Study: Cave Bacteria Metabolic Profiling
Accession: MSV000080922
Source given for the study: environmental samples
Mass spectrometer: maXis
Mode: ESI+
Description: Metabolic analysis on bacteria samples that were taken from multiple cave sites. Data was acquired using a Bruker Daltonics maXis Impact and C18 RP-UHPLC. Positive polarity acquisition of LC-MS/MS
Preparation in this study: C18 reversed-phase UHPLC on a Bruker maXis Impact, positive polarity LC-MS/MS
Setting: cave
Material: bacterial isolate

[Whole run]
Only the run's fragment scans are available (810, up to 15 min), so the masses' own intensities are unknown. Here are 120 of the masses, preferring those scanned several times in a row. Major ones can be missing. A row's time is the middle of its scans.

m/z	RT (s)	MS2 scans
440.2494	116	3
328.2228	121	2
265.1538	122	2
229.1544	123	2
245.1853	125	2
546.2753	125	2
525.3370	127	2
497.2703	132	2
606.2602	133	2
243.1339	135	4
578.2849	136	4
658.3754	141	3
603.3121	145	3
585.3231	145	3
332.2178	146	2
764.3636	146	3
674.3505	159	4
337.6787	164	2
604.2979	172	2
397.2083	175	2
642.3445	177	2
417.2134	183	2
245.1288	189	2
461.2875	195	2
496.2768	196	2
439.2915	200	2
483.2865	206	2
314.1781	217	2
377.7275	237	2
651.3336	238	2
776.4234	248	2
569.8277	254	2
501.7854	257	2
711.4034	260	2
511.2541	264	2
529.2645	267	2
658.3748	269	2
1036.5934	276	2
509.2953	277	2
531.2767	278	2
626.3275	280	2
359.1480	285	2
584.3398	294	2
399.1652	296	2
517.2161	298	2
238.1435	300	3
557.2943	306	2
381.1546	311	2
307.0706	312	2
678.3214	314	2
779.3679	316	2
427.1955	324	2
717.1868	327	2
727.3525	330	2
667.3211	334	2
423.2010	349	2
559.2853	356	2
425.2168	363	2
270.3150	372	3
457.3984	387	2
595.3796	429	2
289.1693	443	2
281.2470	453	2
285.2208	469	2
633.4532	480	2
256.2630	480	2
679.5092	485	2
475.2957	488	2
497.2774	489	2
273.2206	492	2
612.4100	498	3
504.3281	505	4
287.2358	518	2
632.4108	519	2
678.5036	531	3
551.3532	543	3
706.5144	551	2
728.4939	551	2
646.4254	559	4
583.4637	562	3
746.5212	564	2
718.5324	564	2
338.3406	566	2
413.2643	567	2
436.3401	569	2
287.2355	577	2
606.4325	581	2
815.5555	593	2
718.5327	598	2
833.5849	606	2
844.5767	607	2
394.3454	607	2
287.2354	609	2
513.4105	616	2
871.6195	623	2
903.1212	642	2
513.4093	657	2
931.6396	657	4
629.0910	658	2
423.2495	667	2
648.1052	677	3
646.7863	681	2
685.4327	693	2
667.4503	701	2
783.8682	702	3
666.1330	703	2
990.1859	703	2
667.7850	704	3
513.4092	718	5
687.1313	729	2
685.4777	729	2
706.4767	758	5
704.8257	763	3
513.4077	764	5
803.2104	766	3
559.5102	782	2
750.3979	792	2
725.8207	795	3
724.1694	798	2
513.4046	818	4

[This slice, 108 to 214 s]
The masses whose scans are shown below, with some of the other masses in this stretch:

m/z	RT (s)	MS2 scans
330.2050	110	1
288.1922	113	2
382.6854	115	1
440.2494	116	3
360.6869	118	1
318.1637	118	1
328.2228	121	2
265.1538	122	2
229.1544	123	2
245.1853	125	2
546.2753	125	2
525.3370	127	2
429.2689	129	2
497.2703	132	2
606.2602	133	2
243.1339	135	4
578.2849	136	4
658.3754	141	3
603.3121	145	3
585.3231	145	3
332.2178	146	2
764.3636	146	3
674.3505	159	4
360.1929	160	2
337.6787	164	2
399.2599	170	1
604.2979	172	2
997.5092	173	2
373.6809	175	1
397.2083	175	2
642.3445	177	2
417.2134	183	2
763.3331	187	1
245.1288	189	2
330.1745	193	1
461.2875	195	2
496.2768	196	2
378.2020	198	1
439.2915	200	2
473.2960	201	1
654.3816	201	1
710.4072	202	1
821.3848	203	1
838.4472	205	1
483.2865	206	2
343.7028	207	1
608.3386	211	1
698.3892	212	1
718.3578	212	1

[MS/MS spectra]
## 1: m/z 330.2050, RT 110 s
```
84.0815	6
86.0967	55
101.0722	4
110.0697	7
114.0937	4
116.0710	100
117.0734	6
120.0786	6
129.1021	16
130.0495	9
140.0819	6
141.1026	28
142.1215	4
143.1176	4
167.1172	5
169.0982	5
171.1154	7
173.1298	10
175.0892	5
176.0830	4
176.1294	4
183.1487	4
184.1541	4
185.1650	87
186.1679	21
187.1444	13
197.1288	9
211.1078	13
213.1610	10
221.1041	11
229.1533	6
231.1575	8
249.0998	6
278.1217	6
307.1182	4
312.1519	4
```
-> Likely formula C15H27N3O5 ([M+H]+, ion C15H28N3O5+). A better scan would help confirm this.
Peaks: 84.0815 = C5H10N+; 86.0967 = C5H12N+; 101.0722 = C4H9N2O+; 110.0697 = C5H8N3+; 116.0710 = C5H10NO2+; 129.1021 = C6H13N2O+; 130.0495 = C5H8NO3+; 140.0819 = C6H10N3O+ (loss of C9H18O4); 141.1026 = C7H13N2O+ (loss of C8H15NO4); 142.1215 = C8H16NO+ (loss of C7H12N2O4); 143.1176 = C7H15N2O+ (loss of C8H13NO4); 167.1172 = C9H15N2O+ (loss of C6H13NO4); 169.0982 = C8H13N2O2+ (loss of C7H15NO3); 171.1154 = C13H15+; 173.1298 = C8H17N2O2+ (loss of C7H11NO3); 176.0830 = C9H10N3O+; 183.1487 = C10H19N2O+ (loss of C5H9NO4); 185.1650 = C10H21N2O+ (loss of C5H7NO4); 187.1444 = C9H19N2O2+ (loss of C6H9NO3); 197.1288 = C10H17N2O2+ (loss of C5H11NO3); 211.1078 = C10H15N2O3+ (loss of C5H13NO2); 213.1610 = C11H21N2O2+ (loss of C4H7NO3); 229.1533 = C11H21N2O3+ (loss of C4H7NO2); 231.1575 = C12H23O4+ (loss of C3H5N3O)
Structure candidates for C15H27N3O5 [M+H]+, most likely first: Ile-Pro-Thr, CCC(C)C(N)C(=O)N1CCCC1C(=O)NC(C(=O)O)C(C)O, p=0.26; Leu-Pro-Thr, CC(C)CC(N)C(=O)N1CCCC1C(=O)NC(C(=O)O)C(C)O, p=0.11; not listed, p=0.63

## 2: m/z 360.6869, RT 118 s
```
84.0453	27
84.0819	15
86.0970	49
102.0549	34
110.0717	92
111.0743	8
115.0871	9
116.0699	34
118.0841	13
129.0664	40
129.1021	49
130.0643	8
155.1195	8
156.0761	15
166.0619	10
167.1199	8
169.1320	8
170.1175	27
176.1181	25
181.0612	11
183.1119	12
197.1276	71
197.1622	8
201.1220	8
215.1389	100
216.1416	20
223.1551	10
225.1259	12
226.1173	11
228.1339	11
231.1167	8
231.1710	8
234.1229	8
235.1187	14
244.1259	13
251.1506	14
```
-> Fragments with one fitting formula: 116.0699 C5H10NO2+, 115.0871 C5H11N2O+, 102.0549 C4H8NO2+, 86.0970 C5H12N+, 84.0819 C5H10N+, 84.0453 C4H6NO+.

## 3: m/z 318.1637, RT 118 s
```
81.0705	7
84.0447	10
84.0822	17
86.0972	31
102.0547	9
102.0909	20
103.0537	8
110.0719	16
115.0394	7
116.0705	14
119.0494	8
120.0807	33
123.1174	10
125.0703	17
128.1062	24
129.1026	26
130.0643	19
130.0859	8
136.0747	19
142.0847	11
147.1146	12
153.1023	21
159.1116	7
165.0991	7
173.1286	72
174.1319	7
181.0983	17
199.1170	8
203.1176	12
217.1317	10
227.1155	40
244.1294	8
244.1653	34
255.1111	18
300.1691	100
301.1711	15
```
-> Mass differences fit C2H2O3 to 244.1653. Fragments with one fitting formula: 123.1174 C9H15+, 116.0705 C5H10NO2+, 102.0547 C4H8NO2+, 86.0972 C5H12N+, 84.0822 C5H10N+, 81.0705 C6H9+.

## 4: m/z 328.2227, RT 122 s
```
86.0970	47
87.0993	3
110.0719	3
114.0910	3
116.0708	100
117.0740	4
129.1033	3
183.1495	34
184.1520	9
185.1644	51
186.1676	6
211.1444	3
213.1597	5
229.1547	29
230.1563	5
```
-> Likely formula C16H29N3O4 ([M+H]+, ion C16H30N3O4+). Likely class: Carboxylic acids and derivatives.
Peaks: 86.0970 = C5H12N+; 116.0708 = C5H10NO2+; 183.1495 = C10H19N2O+ (loss of C6H11NO3); 185.1644 = C10H21N2O+ (loss of C6H9NO3); 213.1597 = C11H21N2O2+ (loss of C5H9NO2); 229.1547 = C11H21N2O3+ (loss of C5H9NO)
Structure candidates for C16H29N3O4 [M+H]+, most likely first: Val-Leu-Pro, CC(C)CC(NC(=O)C(N)C(C)C)C(=O)N1CCCC1C(=O)O, p=0.29; Val-Ile-Pro, CCC(C)C(NC(=O)C(N)C(C)C)C(=O)N1CCCC1C(=O)O, p=0.15; Ile-Val-Pro, CCC(C)C(N)C(=O)NC(C(=O)N1CCCC1C(=O)O)C(C)C, p=0.03; Leu-Val-Pro, CC(C)CC(N)C(=O)NC(C(=O)N1CCCC1C(=O)O)C(C)C, p=0.03; not listed, p=0.50

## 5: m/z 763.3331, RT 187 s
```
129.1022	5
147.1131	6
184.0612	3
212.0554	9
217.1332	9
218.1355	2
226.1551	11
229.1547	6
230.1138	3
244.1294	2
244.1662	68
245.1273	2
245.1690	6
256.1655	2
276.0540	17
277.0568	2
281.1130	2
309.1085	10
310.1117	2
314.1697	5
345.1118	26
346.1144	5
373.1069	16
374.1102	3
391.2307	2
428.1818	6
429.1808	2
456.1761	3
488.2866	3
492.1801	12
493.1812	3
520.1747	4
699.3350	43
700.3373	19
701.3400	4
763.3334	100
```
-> Best ion formula, uncertain: C35H51N6O11S+.
Peaks: 129.1022 = C6H13N2O+; 147.1131 = C6H15N2O2+; 217.1332 = C13H17N2O+; 226.1551 = C11H20N3O2+; 229.1547 = C11H21N2O3+; 230.1138 = C9H16N3O4+; 244.1662 = C11H22N3O3+; 763.3334 = C35H51N6O11S+ precursor

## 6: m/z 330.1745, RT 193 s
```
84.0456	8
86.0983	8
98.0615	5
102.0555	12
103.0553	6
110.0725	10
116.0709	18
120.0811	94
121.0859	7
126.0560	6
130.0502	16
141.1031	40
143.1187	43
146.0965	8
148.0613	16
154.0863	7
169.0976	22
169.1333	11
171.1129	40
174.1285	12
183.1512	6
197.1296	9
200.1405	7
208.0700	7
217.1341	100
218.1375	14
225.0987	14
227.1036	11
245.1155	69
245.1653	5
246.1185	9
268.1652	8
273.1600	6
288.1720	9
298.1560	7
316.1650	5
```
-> Fragments with one fitting formula: 116.0709 C5H10NO2+, 102.0555 C4H8NO2+, 86.0983 C5H12N+, 84.0456 C4H6NO+.

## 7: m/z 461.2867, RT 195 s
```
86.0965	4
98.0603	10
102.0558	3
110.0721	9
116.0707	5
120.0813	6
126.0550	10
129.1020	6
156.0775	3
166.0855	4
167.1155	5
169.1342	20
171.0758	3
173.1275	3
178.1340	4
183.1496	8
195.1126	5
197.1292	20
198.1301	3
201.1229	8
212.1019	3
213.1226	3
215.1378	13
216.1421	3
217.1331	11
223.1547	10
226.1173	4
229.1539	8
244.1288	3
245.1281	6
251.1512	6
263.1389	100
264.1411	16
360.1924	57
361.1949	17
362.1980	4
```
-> Formula candidates: C22H41N2O8+ 0.10. Fragments with one fitting formula: 116.0707 C5H10NO2+.

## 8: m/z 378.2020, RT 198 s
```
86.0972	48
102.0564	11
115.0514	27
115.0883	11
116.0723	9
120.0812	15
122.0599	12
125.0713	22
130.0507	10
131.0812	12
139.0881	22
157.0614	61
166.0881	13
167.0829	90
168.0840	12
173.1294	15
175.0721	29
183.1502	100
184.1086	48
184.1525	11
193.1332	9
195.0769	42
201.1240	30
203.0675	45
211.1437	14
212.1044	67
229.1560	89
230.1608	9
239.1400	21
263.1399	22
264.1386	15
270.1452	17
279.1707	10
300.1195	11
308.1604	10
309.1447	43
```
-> Probably not a sample metabolite as such: magnesium adduct ion, MgC18H30N2O5+.

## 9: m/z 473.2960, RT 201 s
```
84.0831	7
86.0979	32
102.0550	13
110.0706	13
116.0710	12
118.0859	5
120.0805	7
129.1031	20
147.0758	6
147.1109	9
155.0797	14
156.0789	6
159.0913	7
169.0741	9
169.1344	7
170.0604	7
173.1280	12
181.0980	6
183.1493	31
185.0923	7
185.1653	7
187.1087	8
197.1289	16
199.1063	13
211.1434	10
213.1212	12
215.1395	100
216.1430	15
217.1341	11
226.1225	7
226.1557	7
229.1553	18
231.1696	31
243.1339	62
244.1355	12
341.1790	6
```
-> Likely formula C22H40N4O7 ([M+H]+, ion C22H41N4O7+).
Peaks: 86.0979 = C5H12N+; 102.0550 = C4H8NO2+; 110.0706 = C5H8N3+; 116.0710 = C5H10NO2+; 118.0859 = C5H12NO2+; 120.0805 = C8H10N+; 129.1031 = C6H13N2O+; 147.0758 = C5H11N2O3+; 159.0913 = C10H11N2+; 169.1344 = C9H17N2O+; 170.0604 = C11H8NO+; 173.1280 = C8H17N2O2+; 181.0980 = C9H13N2O2+; 183.1493 = C10H19N2O+; 185.0923 = C8H13N2O3+; 185.1653 = C10H21N2O+; 187.1087 = C8H15N2O3+; 197.1289 = C10H17N2O2+; 199.1063 = C9H15N2O3+; 211.1434 = C11H19N2O2+; 215.1395 = C10H19N2O3+; 217.1341 = C13H17N2O+; 226.1225 = C15H16NO+; 226.1557 = C11H20N3O2+; 229.1553 = C11H21N2O3+; 231.1696 = C11H23N2O3+; 243.1339 = C11H19N2O4+; 341.1790 = C15H25N4O5+ (loss of C7H16O2)

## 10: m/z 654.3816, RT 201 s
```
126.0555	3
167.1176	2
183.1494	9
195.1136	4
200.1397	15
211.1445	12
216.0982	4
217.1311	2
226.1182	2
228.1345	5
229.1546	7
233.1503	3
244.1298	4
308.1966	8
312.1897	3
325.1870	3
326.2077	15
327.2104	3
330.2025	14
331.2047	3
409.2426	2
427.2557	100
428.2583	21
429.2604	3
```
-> Tentatively CCC(C)C(NC(=O)C(N)CC(N)=O)C(=O)N1CCCC1C(=O)N1CCCC1C(=O)NC(CC(C)C)C(=O)NC(C(=O)O)C(C)O or a related isomer (C30H51N7O9, [M+H]+). Likely class: Polypeptides.
Peaks: 183.1494 = C10H19N2O+; 195.1136 = C10H15N2O2+; 200.1397 = C9H18N3O2+; 211.1445 = C11H19N2O2+; 228.1345 = C10H18N3O3+; 229.1546 = C11H21N2O3+
Structure candidates for C30H51N7O9 [M+H]+, most likely first: CCC(C)C(NC(=O)C(N)CC(N)=O)C(=O)N1CCCC1C(=O)N1CCCC1C(=O)NC(CC(C)C)C(=O)NC(C(=O)O)C(C)O, p=0.37; CC(C)CC(NC(=O)C1CCCN1C(=O)C1CCCN1C(=O)C(CC(C)C)NC(=O)C(N)CC(N)=O)C(=O)NC(C(=O)O)C(C)O, p=0.06; not listed, p=0.57

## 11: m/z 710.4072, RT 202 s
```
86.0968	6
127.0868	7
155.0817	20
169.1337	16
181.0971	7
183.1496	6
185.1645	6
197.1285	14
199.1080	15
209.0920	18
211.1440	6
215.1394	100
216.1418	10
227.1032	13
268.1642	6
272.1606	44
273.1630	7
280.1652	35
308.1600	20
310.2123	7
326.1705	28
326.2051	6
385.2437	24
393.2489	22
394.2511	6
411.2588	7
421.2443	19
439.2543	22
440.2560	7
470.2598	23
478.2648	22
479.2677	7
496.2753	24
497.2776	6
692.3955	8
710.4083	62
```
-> Tentatively CC(C)CC(NC(=O)C(NC(=O)C1CCCN1C(=O)C(N)CCC(=O)O)C(C)C)C(=O)NCC(=O)N1CCCC1C(=O)NC(C(=O)O)C(C)C or a related isomer (C33H55N7O10, [M+H]+).
Peaks: 86.0968 = C5H12N+; 127.0868 = C6H11N2O+; 155.0817 = C7H11N2O2+; 169.1337 = C9H17N2O+; 181.0971 = C9H13N2O2+; 183.1496 = C10H19N2O+; 185.1645 = C10H21N2O+; 197.1285 = C10H17N2O2+; 199.1080 = C9H15N2O3+; 209.0920 = C10H13N2O3+; 211.1440 = C11H19N2O2+; 215.1394 = C10H19N2O3+; 280.1652 = C14H22N3O3+; 692.3955 = C33H54N7O9+ (loss of H2O); 710.4083 = C33H56N7O10+ precursor

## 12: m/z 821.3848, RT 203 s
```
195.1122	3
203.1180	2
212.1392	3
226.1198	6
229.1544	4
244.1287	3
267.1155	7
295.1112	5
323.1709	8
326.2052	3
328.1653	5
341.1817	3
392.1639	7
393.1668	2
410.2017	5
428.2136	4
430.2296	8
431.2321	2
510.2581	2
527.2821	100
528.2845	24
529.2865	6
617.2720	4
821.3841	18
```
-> Likely formula C37H56N8O11S ([M+H]+, ion C37H57N8O11S+).
Structure candidates for C37H56N8O11S [M+H]+, most likely first: CC(C)C(NC(=O)C(CO)NC(=O)C(CCC(N)=O)NC(=O)C1CCCN1C(=O)C1CCCN1C(=O)C(Cc1ccccc1)NC(=O)C(N)CCS(C)=O)C(=O)O (in silico), p=0.14; not listed, p=0.86

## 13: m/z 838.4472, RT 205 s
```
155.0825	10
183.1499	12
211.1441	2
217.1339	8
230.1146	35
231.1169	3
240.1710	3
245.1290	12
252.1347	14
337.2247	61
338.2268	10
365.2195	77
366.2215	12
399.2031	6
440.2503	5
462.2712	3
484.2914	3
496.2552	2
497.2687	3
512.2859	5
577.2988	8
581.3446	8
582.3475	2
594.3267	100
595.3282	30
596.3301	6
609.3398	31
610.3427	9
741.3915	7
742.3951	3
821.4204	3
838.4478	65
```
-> Tentatively CCC(C)C(NC(=O)C1CCCN1C(=O)CNC(=O)C1CCCN1C(=O)C(Cc1ccccc1)NC(=O)C1CCCN1)C(=O)N1CCCC1C(=O)NC(CC(N)=O)C(=O)O or a related isomer (C41H59N9O10, [M+H]+). Likely class: Peptidomimetics.
Peaks: 155.0825 = C7H11N2O2+; 183.1499 = C10H19N2O+; 217.1339 = C13H17N2O+; 741.3915 = C36H53N8O9+ (loss of C5H7NO); 838.4478 = C41H60N9O10+ precursor

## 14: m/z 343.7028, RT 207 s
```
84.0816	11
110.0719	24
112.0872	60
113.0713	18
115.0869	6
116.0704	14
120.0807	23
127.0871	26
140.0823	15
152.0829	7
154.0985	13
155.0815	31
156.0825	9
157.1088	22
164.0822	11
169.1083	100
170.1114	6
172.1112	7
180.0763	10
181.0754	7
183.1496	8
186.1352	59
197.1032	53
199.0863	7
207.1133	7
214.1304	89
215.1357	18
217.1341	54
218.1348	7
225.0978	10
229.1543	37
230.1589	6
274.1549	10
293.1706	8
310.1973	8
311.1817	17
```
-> Fragments with one fitting formula: 116.0704 C5H10NO2+, 115.0869 C5H11N2O+, 84.0816 C5H10N+.

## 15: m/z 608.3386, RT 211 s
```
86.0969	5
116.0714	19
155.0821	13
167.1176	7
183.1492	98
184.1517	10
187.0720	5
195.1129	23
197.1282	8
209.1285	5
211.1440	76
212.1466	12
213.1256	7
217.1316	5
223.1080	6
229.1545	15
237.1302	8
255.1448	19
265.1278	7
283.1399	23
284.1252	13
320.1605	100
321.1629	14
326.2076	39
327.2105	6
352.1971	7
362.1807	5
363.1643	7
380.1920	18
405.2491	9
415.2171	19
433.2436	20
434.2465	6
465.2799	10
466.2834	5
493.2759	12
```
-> Likely formula C28H45N7O8 ([M+H]+, ion C28H46N7O8+).
Peaks: 86.0969 = C5H12N+; 116.0714 = C5H10NO2+; 155.0821 = C7H11N2O2+; 167.1176 = C9H15N2O+; 183.1492 = C10H19N2O+; 195.1129 = C10H15N2O2+; 197.1282 = C10H17N2O2+; 209.1285 = C11H17N2O2+; 211.1440 = C11H19N2O2+; 223.1080 = C11H15N2O3+; 229.1545 = C11H21N2O3+

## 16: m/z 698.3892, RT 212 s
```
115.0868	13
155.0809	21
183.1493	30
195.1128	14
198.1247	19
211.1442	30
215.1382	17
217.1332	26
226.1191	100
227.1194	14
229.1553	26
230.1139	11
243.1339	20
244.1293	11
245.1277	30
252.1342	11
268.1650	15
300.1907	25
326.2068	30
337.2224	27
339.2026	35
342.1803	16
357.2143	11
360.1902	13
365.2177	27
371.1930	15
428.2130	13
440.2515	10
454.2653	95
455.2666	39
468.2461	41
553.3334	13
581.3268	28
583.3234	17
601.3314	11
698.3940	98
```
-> Likely formula C35H51N7O8 ([M+H]+, ion C35H52N7O8+). Likely class: Polypeptides. A better scan would help confirm this.
Peaks: 115.0868 = C5H11N2O+; 155.0809 = C7H11N2O2+; 183.1493 = C10H19N2O+; 195.1128 = C10H15N2O2+; 198.1247 = C9H16N3O2+; 211.1442 = C11H19N2O2+; 215.1382 = C10H19N2O3+; 217.1332 = C13H17N2O+; 226.1191 = C10H16N3O3+; 227.1194 = C14H15N2O+; 229.1553 = C11H21N2O3+; 245.1277 = C14H17N2O2+; 252.1342 = C12H18N3O3+; 268.1650 = C13H22N3O3+; 428.2130 = C18H30N5O7+; 601.3314 = C30H45N6O7+ (loss of C5H7NO); 698.3940 = C35H52N7O8+ precursor

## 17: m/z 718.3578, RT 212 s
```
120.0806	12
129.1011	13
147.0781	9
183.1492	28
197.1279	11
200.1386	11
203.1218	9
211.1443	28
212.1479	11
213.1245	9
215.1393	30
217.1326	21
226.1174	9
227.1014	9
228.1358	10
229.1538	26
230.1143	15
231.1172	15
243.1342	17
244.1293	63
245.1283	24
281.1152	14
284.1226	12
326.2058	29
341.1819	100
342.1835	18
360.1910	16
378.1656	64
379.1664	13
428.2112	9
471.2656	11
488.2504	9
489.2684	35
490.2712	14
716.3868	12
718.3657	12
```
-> No annotation.

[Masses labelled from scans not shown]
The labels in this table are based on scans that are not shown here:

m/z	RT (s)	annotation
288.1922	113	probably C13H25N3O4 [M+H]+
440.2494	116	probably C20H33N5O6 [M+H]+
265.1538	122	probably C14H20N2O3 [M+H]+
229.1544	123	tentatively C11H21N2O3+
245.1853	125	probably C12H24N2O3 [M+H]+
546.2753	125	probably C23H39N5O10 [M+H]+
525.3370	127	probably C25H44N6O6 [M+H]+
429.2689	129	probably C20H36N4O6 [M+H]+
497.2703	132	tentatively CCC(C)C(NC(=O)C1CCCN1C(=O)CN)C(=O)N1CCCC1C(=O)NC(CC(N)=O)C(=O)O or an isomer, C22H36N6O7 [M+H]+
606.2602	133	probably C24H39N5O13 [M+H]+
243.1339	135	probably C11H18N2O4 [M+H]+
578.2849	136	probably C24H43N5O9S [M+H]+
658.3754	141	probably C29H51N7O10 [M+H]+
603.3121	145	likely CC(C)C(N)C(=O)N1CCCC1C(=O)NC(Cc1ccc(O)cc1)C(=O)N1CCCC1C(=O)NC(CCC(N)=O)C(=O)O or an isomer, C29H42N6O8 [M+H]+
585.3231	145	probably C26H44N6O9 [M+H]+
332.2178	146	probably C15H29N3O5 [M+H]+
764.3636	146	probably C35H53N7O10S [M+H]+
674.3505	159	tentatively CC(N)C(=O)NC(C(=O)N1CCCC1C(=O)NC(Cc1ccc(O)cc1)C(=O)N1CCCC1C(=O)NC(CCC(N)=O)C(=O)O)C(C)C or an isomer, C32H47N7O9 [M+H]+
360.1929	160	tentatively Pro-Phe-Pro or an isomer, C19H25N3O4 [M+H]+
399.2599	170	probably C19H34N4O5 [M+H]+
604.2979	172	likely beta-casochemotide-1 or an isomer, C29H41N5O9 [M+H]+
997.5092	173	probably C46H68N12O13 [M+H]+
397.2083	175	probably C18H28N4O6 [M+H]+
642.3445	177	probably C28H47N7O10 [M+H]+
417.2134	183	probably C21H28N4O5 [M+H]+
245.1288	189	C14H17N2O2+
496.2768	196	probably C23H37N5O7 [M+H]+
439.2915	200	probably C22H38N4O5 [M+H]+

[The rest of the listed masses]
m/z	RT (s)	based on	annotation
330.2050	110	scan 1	probably C15H27N3O5 [M+H]+
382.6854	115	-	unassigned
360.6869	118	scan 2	unassigned
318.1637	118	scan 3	unassigned
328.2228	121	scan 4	probably C16H29N3O4 [M+H]+
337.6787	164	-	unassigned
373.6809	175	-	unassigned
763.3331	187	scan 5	tentatively C35H51N6O11S+
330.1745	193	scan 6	unassigned
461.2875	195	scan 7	unassigned
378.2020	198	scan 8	probably a magnesium adduct ion
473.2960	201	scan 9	probably C22H40N4O7 [M+H]+
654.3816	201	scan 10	tentatively CCC(C)C(NC(=O)C(N)CC(N)=O)C(=O)N1CCCC1C(=O)N1CCCC1C(=O)NC(CC(C)C)C(=O)NC(C(=O)O)C(C)O or an isomer, C30H51N7O9 [M+H]+
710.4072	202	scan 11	tentatively CC(C)CC(NC(=O)C(NC(=O)C1CCCN1C(=O)C(N)CCC(=O)O)C(C)C)C(=O)NCC(=O)N1CCCC1C(=O)NC(C(=O)O)C(C)C or an isomer, C33H55N7O10 [M+H]+
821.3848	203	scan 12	probably C37H56N8O11S [M+H]+
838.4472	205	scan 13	tentatively CCC(C)C(NC(=O)C1CCCN1C(=O)CNC(=O)C1CCCN1C(=O)C(Cc1ccccc1)NC(=O)C1CCCN1)C(=O)N1CCCC1C(=O)NC(CC(N)=O)C(=O)O or an isomer, C41H59N9O10 [M+H]+
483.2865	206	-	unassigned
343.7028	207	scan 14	unassigned
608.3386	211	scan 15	probably C28H45N7O8 [M+H]+
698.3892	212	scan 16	probably C35H51N7O8 [M+H]+
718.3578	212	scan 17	unassigned